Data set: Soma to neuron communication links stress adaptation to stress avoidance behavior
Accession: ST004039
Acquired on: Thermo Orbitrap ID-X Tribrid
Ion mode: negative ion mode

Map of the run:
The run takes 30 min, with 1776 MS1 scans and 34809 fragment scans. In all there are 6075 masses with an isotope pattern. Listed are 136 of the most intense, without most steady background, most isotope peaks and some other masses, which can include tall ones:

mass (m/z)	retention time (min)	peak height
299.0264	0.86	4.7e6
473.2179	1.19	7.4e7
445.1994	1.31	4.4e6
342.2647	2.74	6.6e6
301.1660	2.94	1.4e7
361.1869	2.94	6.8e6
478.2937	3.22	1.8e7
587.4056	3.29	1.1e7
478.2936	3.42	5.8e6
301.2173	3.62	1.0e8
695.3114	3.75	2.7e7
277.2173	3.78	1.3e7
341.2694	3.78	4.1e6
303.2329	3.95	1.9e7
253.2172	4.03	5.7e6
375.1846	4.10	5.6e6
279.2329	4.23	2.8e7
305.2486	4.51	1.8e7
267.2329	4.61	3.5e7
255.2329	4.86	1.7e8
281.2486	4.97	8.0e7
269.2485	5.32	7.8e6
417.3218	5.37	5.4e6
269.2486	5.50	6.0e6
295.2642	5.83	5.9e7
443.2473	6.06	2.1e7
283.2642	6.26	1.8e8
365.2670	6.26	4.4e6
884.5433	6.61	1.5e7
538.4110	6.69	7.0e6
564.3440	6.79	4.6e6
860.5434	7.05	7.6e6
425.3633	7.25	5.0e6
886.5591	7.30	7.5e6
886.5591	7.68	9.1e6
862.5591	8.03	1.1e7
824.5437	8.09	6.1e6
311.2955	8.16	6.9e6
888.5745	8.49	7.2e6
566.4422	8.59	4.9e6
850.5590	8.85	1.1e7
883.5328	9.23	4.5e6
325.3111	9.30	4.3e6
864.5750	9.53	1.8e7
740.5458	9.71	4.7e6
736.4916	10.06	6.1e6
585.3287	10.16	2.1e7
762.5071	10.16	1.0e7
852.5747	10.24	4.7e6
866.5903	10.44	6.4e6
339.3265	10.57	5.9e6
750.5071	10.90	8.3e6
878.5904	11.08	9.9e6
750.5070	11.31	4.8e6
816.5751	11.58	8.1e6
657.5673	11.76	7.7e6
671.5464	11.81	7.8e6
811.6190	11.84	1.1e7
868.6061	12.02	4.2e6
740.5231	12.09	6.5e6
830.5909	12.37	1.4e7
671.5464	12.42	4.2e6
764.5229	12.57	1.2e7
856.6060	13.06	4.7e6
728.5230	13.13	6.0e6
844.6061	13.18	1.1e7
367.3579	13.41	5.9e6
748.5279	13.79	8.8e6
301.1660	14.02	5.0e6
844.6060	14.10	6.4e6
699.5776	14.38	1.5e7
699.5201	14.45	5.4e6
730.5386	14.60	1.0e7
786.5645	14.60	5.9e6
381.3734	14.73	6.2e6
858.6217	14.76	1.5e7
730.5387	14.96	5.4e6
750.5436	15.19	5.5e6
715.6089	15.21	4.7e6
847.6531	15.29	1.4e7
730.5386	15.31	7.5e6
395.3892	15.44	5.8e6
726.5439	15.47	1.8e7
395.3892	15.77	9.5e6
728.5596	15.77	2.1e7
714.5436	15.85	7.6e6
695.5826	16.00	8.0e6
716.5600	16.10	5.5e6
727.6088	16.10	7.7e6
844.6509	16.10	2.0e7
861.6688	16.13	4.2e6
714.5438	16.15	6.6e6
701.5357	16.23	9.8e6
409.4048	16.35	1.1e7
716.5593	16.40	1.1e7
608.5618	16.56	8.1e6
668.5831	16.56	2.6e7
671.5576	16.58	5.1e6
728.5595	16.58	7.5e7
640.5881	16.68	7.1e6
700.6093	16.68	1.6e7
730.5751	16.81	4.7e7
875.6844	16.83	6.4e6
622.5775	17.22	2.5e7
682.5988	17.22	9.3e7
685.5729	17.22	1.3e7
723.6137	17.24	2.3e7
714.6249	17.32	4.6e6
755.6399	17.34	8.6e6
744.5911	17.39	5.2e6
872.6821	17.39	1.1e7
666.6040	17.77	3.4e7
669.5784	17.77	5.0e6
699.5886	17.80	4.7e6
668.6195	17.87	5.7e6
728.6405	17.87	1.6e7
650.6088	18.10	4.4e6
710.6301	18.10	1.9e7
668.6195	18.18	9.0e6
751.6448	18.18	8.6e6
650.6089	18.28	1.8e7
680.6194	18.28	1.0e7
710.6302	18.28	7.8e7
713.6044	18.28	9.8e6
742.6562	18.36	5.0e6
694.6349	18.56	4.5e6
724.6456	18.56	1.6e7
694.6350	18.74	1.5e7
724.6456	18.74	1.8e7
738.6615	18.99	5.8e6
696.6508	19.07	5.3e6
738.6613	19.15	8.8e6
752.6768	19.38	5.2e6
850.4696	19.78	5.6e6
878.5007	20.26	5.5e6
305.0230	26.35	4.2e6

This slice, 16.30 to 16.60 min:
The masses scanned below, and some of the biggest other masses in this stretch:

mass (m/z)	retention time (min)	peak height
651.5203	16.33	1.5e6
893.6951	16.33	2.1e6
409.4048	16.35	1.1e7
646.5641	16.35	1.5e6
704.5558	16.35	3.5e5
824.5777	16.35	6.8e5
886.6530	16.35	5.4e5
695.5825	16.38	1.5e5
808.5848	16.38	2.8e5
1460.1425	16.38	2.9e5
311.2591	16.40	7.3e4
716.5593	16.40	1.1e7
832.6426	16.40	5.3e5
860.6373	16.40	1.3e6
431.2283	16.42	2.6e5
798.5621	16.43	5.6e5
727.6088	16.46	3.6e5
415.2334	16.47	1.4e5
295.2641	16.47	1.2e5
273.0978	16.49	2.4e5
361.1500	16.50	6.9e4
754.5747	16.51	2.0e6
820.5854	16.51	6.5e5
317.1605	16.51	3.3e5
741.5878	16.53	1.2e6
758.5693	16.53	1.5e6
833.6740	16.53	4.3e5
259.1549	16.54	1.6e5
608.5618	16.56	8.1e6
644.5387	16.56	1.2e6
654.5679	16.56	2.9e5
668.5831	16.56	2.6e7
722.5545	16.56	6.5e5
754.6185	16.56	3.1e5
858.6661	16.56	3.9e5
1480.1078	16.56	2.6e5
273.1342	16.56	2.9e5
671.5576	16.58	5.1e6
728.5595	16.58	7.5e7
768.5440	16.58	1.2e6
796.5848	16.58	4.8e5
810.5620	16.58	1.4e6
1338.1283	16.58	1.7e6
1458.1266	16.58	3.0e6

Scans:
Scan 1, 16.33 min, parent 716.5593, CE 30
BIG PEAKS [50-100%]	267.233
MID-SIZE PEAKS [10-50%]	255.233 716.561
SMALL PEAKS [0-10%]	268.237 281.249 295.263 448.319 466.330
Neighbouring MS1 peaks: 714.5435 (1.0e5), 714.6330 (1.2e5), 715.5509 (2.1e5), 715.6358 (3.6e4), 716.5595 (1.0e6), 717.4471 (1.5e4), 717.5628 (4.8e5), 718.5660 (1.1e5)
The ion is C40H79NO7P-. Confidence 0.98. Likely class: Glycerophospholipids.
Assigned peaks:
- 255.233 C16H31O2-
- 267.233 C17H31O2-
- 281.249 C18H33O2-
- 448.319 C23H47NO5P-
- 466.330 C23H49NO6P-
- 716.561 C40H79NO7P- precursor

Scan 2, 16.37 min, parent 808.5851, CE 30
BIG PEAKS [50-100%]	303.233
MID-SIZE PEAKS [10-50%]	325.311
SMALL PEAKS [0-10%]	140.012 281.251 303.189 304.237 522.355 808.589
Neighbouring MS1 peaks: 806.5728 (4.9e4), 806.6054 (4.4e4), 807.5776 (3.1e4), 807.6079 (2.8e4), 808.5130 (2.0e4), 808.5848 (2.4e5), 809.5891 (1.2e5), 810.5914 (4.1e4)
The fragments point to phosphatidylethanolamine: PE 20:4_21:0, C46H84NO8P, [M-H]-.
Assigned peaks:
- 140.012 C2H7NO4P-
- 303.233 C20H31O2-
- 325.311 C21H41O2-
- 808.589 C46H83NO8P- precursor

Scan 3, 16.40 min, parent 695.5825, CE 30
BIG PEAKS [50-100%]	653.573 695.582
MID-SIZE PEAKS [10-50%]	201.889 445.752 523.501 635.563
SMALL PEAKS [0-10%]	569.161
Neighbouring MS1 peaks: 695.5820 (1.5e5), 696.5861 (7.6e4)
The ion is C42H79O7-. Confidence 0.99.
Assigned peaks:
- 635.563 C40H75O5-
- 653.573 C40H77O6-
- 695.582 C42H79O7- precursor

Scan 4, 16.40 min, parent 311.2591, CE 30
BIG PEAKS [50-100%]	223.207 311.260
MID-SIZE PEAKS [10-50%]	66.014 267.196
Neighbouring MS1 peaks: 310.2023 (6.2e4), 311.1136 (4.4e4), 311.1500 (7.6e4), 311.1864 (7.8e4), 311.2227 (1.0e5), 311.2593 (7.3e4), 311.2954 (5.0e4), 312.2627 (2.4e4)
The ion is C19H35O3-. Confidence 0.98.
Assigned peaks:
- 223.207 C15H27O-
- 267.196 C16H27O3-
- 311.260 C19H35O3- precursor

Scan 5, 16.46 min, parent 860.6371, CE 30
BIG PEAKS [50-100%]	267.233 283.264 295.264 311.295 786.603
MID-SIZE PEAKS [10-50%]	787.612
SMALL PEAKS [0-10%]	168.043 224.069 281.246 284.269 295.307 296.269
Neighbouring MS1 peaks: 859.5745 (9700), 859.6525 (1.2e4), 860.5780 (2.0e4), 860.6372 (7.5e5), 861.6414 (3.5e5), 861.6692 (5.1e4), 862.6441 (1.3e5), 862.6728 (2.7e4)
Fragments are those of a phosphatidylcholine. Mass fits PC 37:1, C45H88NO8P, as [M+CH3COO]-.
Assigned peaks:
- 168.043 C4H11NO4P-
- 267.233 C17H31O2-
- 283.264 C18H35O2-
- 295.264 C19H35O2-
- 311.295 C20H39O2-
- 786.603 C44H85NO8P-

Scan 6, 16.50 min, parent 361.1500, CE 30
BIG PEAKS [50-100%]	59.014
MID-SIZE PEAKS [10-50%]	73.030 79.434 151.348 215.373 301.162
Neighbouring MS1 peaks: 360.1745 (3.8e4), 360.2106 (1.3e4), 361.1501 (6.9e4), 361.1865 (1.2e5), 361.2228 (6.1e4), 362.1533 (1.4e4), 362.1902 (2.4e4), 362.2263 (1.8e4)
The ion is C16H25O9-. This scan alone may not settle the call. Confidence 0.96. The spectrum may be mixed.
Assigned peaks:
- 59.014 C2H3O2-
- 73.030 C3H5O2-

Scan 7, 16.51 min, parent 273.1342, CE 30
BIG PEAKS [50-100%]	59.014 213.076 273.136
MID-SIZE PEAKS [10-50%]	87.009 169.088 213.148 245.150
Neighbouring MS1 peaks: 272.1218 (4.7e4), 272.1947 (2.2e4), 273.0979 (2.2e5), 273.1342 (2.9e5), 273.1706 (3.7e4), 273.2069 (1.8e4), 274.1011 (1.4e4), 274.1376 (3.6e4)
The ion is C13H21O6-. Confidence 1.00.
Assigned peaks:
- 59.014 C2H3O2-
- 87.009 C3H3O3-
- 169.088 C9H13O3-
- 213.076 C10H13O5-
- 273.136 C13H21O6- precursor

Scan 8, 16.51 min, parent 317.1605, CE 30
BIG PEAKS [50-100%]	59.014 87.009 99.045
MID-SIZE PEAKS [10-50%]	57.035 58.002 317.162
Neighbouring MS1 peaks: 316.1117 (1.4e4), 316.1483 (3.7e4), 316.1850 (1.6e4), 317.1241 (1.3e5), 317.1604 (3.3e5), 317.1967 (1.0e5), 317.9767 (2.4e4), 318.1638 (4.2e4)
The ion is C15H25O7-. Confidence 0.94.
Assigned peaks:
- 57.035 C3H5O-
- 59.014 C2H3O2-
- 87.009 C3H3O3-
- 99.045 C5H7O2-
- 317.162 C15H25O7- precursor

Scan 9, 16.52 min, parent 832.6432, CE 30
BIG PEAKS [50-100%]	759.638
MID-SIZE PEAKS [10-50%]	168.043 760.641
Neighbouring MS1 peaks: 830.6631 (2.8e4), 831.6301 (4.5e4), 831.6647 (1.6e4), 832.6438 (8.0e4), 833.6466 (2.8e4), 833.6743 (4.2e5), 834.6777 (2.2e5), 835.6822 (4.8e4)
The ion is C46H91NO9P-. This scan alone may not settle the call.

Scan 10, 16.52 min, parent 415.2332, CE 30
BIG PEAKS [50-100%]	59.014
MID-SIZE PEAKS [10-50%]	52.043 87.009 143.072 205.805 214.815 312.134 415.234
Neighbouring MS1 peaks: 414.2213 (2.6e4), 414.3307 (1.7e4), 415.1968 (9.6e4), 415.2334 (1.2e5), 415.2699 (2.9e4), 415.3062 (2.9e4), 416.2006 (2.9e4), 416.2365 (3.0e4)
The ion is C21H35O8-. Confidence 0.98.
Assigned peaks:
- 59.014 C2H3O2-
- 87.009 C3H3O3-
- 143.072 C7H11O3-
- 415.234 C21H35O8- precursor

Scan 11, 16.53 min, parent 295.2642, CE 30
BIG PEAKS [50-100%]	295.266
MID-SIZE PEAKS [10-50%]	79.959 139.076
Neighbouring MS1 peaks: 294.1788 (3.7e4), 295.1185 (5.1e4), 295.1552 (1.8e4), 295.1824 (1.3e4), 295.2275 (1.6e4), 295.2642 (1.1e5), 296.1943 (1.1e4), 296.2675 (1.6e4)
The ion is C19H35O2-. May be an in-source fragment. Confidence 0.97.
Assigned peaks:
- 139.076 C8H11O2-
- 295.266 C19H35O2- precursor

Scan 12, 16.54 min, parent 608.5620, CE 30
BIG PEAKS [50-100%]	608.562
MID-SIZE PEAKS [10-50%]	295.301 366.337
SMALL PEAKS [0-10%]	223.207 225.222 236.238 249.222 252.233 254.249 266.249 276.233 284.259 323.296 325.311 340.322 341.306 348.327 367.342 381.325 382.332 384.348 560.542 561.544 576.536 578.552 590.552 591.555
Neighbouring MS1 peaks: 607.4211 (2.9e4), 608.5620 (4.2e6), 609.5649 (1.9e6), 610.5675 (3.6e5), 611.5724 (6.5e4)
The ion is C38H74NO4-. Confidence 1.00.
Assigned peaks:
- 223.207 C15H27O-
- 225.222 C15H29O-
- 236.238 C16H30N-
- 249.222 C17H29O-
- 252.233 C16H30NO-
- 254.249 C16H32NO-
- 266.249 C17H32NO-
- 276.233 C18H30NO-
- 284.259 C17H34NO2-
- 295.301 C20H39O-
- 323.296 C21H39O2-
- 325.311 C21H41O2-
- 340.322 C21H42NO2-
- 341.306 C21H41O3-
- 348.327 C23H42NO-
- 366.337 C23H44NO2-
- 382.332 C23H44NO3-
- 384.348 C23H46NO3-
- 560.542 C37H70NO2-
- 576.536 C37H70NO3-
- 578.552 C37H72NO3-
- 590.552 C38H72NO3-
- 608.562 C38H74NO4- precursor

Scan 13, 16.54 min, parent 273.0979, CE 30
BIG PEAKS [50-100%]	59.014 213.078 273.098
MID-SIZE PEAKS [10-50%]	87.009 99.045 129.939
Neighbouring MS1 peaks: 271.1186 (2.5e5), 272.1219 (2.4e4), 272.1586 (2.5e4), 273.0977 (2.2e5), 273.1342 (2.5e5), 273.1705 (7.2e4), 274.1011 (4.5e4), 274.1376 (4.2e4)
The ion is C12H17O7-. Confidence 0.96.
Assigned peaks:
- 59.014 C2H3O2-
- 87.009 C3H3O3-
- 99.045 C5H7O2-
- 273.098 C12H17O7- precursor

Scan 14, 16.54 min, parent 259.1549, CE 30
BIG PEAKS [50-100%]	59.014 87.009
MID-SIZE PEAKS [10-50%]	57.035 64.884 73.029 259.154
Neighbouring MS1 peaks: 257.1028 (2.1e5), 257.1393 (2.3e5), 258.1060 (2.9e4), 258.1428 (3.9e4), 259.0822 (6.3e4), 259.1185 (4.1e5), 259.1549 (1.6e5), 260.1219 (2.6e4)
The ion is C13H23O5-. Confidence 0.98.
Assigned peaks:
- 57.035 C3H5O-
- 59.014 C2H3O2-
- 73.029 C3H5O2-
- 87.009 C3H3O3-
- 259.154 C13H23O5- precursor

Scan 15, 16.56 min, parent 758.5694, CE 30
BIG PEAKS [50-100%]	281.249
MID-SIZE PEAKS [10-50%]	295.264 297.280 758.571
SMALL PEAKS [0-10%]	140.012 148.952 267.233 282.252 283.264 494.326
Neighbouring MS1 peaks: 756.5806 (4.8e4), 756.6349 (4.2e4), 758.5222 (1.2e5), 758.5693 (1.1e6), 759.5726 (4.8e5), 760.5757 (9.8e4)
[M-H]- of PE 18:1_19:0, C42H82NO8P (rule-based lipid annotation).
Assigned peaks:
- 140.012 C2H7NO4P-
- 267.233 C17H31O2-
- 281.249 C18H33O2-
- 283.264 C18H35O2-
- 295.264 C19H35O2-
- 297.280 C19H37O2-
- 758.571 C42H81NO8P- precursor

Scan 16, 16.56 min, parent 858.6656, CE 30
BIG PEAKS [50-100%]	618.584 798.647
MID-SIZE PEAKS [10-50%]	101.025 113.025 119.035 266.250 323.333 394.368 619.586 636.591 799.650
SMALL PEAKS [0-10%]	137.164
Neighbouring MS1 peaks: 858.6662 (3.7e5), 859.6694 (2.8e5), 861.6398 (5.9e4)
Likely formula C46H89NO9 ([M+CH3COO]-, ion C48H92NO11-). Confidence 0.98. Likely class: Fatty Acyls.
Assigned peaks:
- 101.025 C4H5O3-
- 113.025 C5H5O3-
- 119.035 C4H7O4-
- 266.250 C17H32NO-
- 323.333 C22H43O-
- 394.368 C25H48NO2-
- 618.584 C40H76NO3-
- 798.647 C46H88NO9-

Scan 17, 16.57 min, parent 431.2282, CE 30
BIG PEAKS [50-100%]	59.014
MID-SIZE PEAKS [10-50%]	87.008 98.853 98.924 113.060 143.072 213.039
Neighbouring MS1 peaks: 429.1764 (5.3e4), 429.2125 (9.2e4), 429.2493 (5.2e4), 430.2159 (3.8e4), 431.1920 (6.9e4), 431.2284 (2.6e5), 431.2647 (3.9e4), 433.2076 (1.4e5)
The ion is C21H35O9-. Confidence 0.95.
Assigned peaks:
- 59.014 C2H3O2-
- 87.008 C3H3O3-
- 113.060 C6H9O2-
- 143.072 C7H11O3-

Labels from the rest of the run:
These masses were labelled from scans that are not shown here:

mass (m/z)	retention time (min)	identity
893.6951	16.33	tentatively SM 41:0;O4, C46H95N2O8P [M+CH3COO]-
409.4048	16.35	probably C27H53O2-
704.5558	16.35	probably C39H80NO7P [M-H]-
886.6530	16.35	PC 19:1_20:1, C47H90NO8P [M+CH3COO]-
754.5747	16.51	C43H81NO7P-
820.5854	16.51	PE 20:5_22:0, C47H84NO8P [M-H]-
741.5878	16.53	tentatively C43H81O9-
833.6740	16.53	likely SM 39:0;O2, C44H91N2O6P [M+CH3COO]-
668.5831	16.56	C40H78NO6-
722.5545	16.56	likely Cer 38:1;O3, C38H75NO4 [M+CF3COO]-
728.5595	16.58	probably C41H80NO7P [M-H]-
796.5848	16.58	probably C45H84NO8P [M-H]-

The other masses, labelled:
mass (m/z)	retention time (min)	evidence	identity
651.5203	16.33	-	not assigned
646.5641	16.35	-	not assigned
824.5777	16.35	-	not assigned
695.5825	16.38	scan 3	C42H79O7-
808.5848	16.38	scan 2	PE 20:4_21:0, C46H84NO8P [M-H]-
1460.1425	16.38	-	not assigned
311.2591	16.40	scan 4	C19H35O3-
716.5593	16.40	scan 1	C40H79NO7P-
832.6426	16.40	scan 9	probably C46H91NO9P-
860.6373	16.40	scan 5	PC 37:1, C45H88NO8P [M+CH3COO]-
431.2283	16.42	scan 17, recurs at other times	C21H35O9- (perhaps background, or a peak's tail)
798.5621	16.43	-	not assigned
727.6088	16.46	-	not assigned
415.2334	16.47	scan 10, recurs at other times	C21H35O8- (perhaps background, or a peak's tail)
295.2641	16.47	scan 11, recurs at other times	probably C19H35O2- (perhaps background, or a peak's tail)
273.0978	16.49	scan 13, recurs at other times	C12H17O7- (perhaps background, or a peak's tail)
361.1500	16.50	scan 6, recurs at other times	probably C16H25O9- (the spectrum may be mixed) (perhaps background, or a peak's tail)
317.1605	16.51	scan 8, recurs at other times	C15H25O7- (perhaps background, or a peak's tail)
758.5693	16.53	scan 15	PE 18:1_19:0, C42H82NO8P [M-H]-
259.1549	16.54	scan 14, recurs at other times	C13H23O5- (perhaps background, or a peak's tail)
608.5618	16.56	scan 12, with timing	probably [M-H]- of the molecule that gives 722.5545 (likely Cer 38:1;O3)
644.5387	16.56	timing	probably [M+Cl]- of the molecule that gives 722.5545 (likely Cer 38:1;O3)
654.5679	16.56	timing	probably [M+HCOO]- of the molecule that gives 722.5545 (likely Cer 38:1;O3)
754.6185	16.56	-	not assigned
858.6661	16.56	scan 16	probably C46H89NO9 [M+CH3COO]-
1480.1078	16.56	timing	probably [2M+Na-2H]- of the molecule that gives 728.5595 (C41H80NO7P)
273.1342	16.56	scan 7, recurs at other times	C13H21O6- (perhaps background, or a peak's tail)
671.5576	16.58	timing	probably [M+NO3]- of the molecule that gives 722.5545 (likely Cer 38:1;O3)
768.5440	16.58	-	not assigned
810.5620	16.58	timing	probably [M-H+CH3COONa]- of the molecule that gives 728.5595 (C41H80NO7P)
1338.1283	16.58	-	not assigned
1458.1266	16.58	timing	probably [2M-H]- of the molecule that gives 728.5595 (C41H80NO7P)

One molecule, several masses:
- At 16.56 min, 5 masses probably come from one molecule, likely Cer 38:1;O3 (C38H75NO4): 722.5545 [M+CF3COO]-, 608.5618 [M-H]-, 654.5679 [M+HCOO]-, 644.5387 [M+Cl]- and 671.5576 [M+NO3]-.
- At 16.58 min, 4 masses probably come from one molecule, C41H80NO7P: 728.5595 [M-H]-, 810.5620 [M-H+CH3COONa]-, 1458.1266 [2M-H]- and 1480.1078 [2M+Na-2H]-.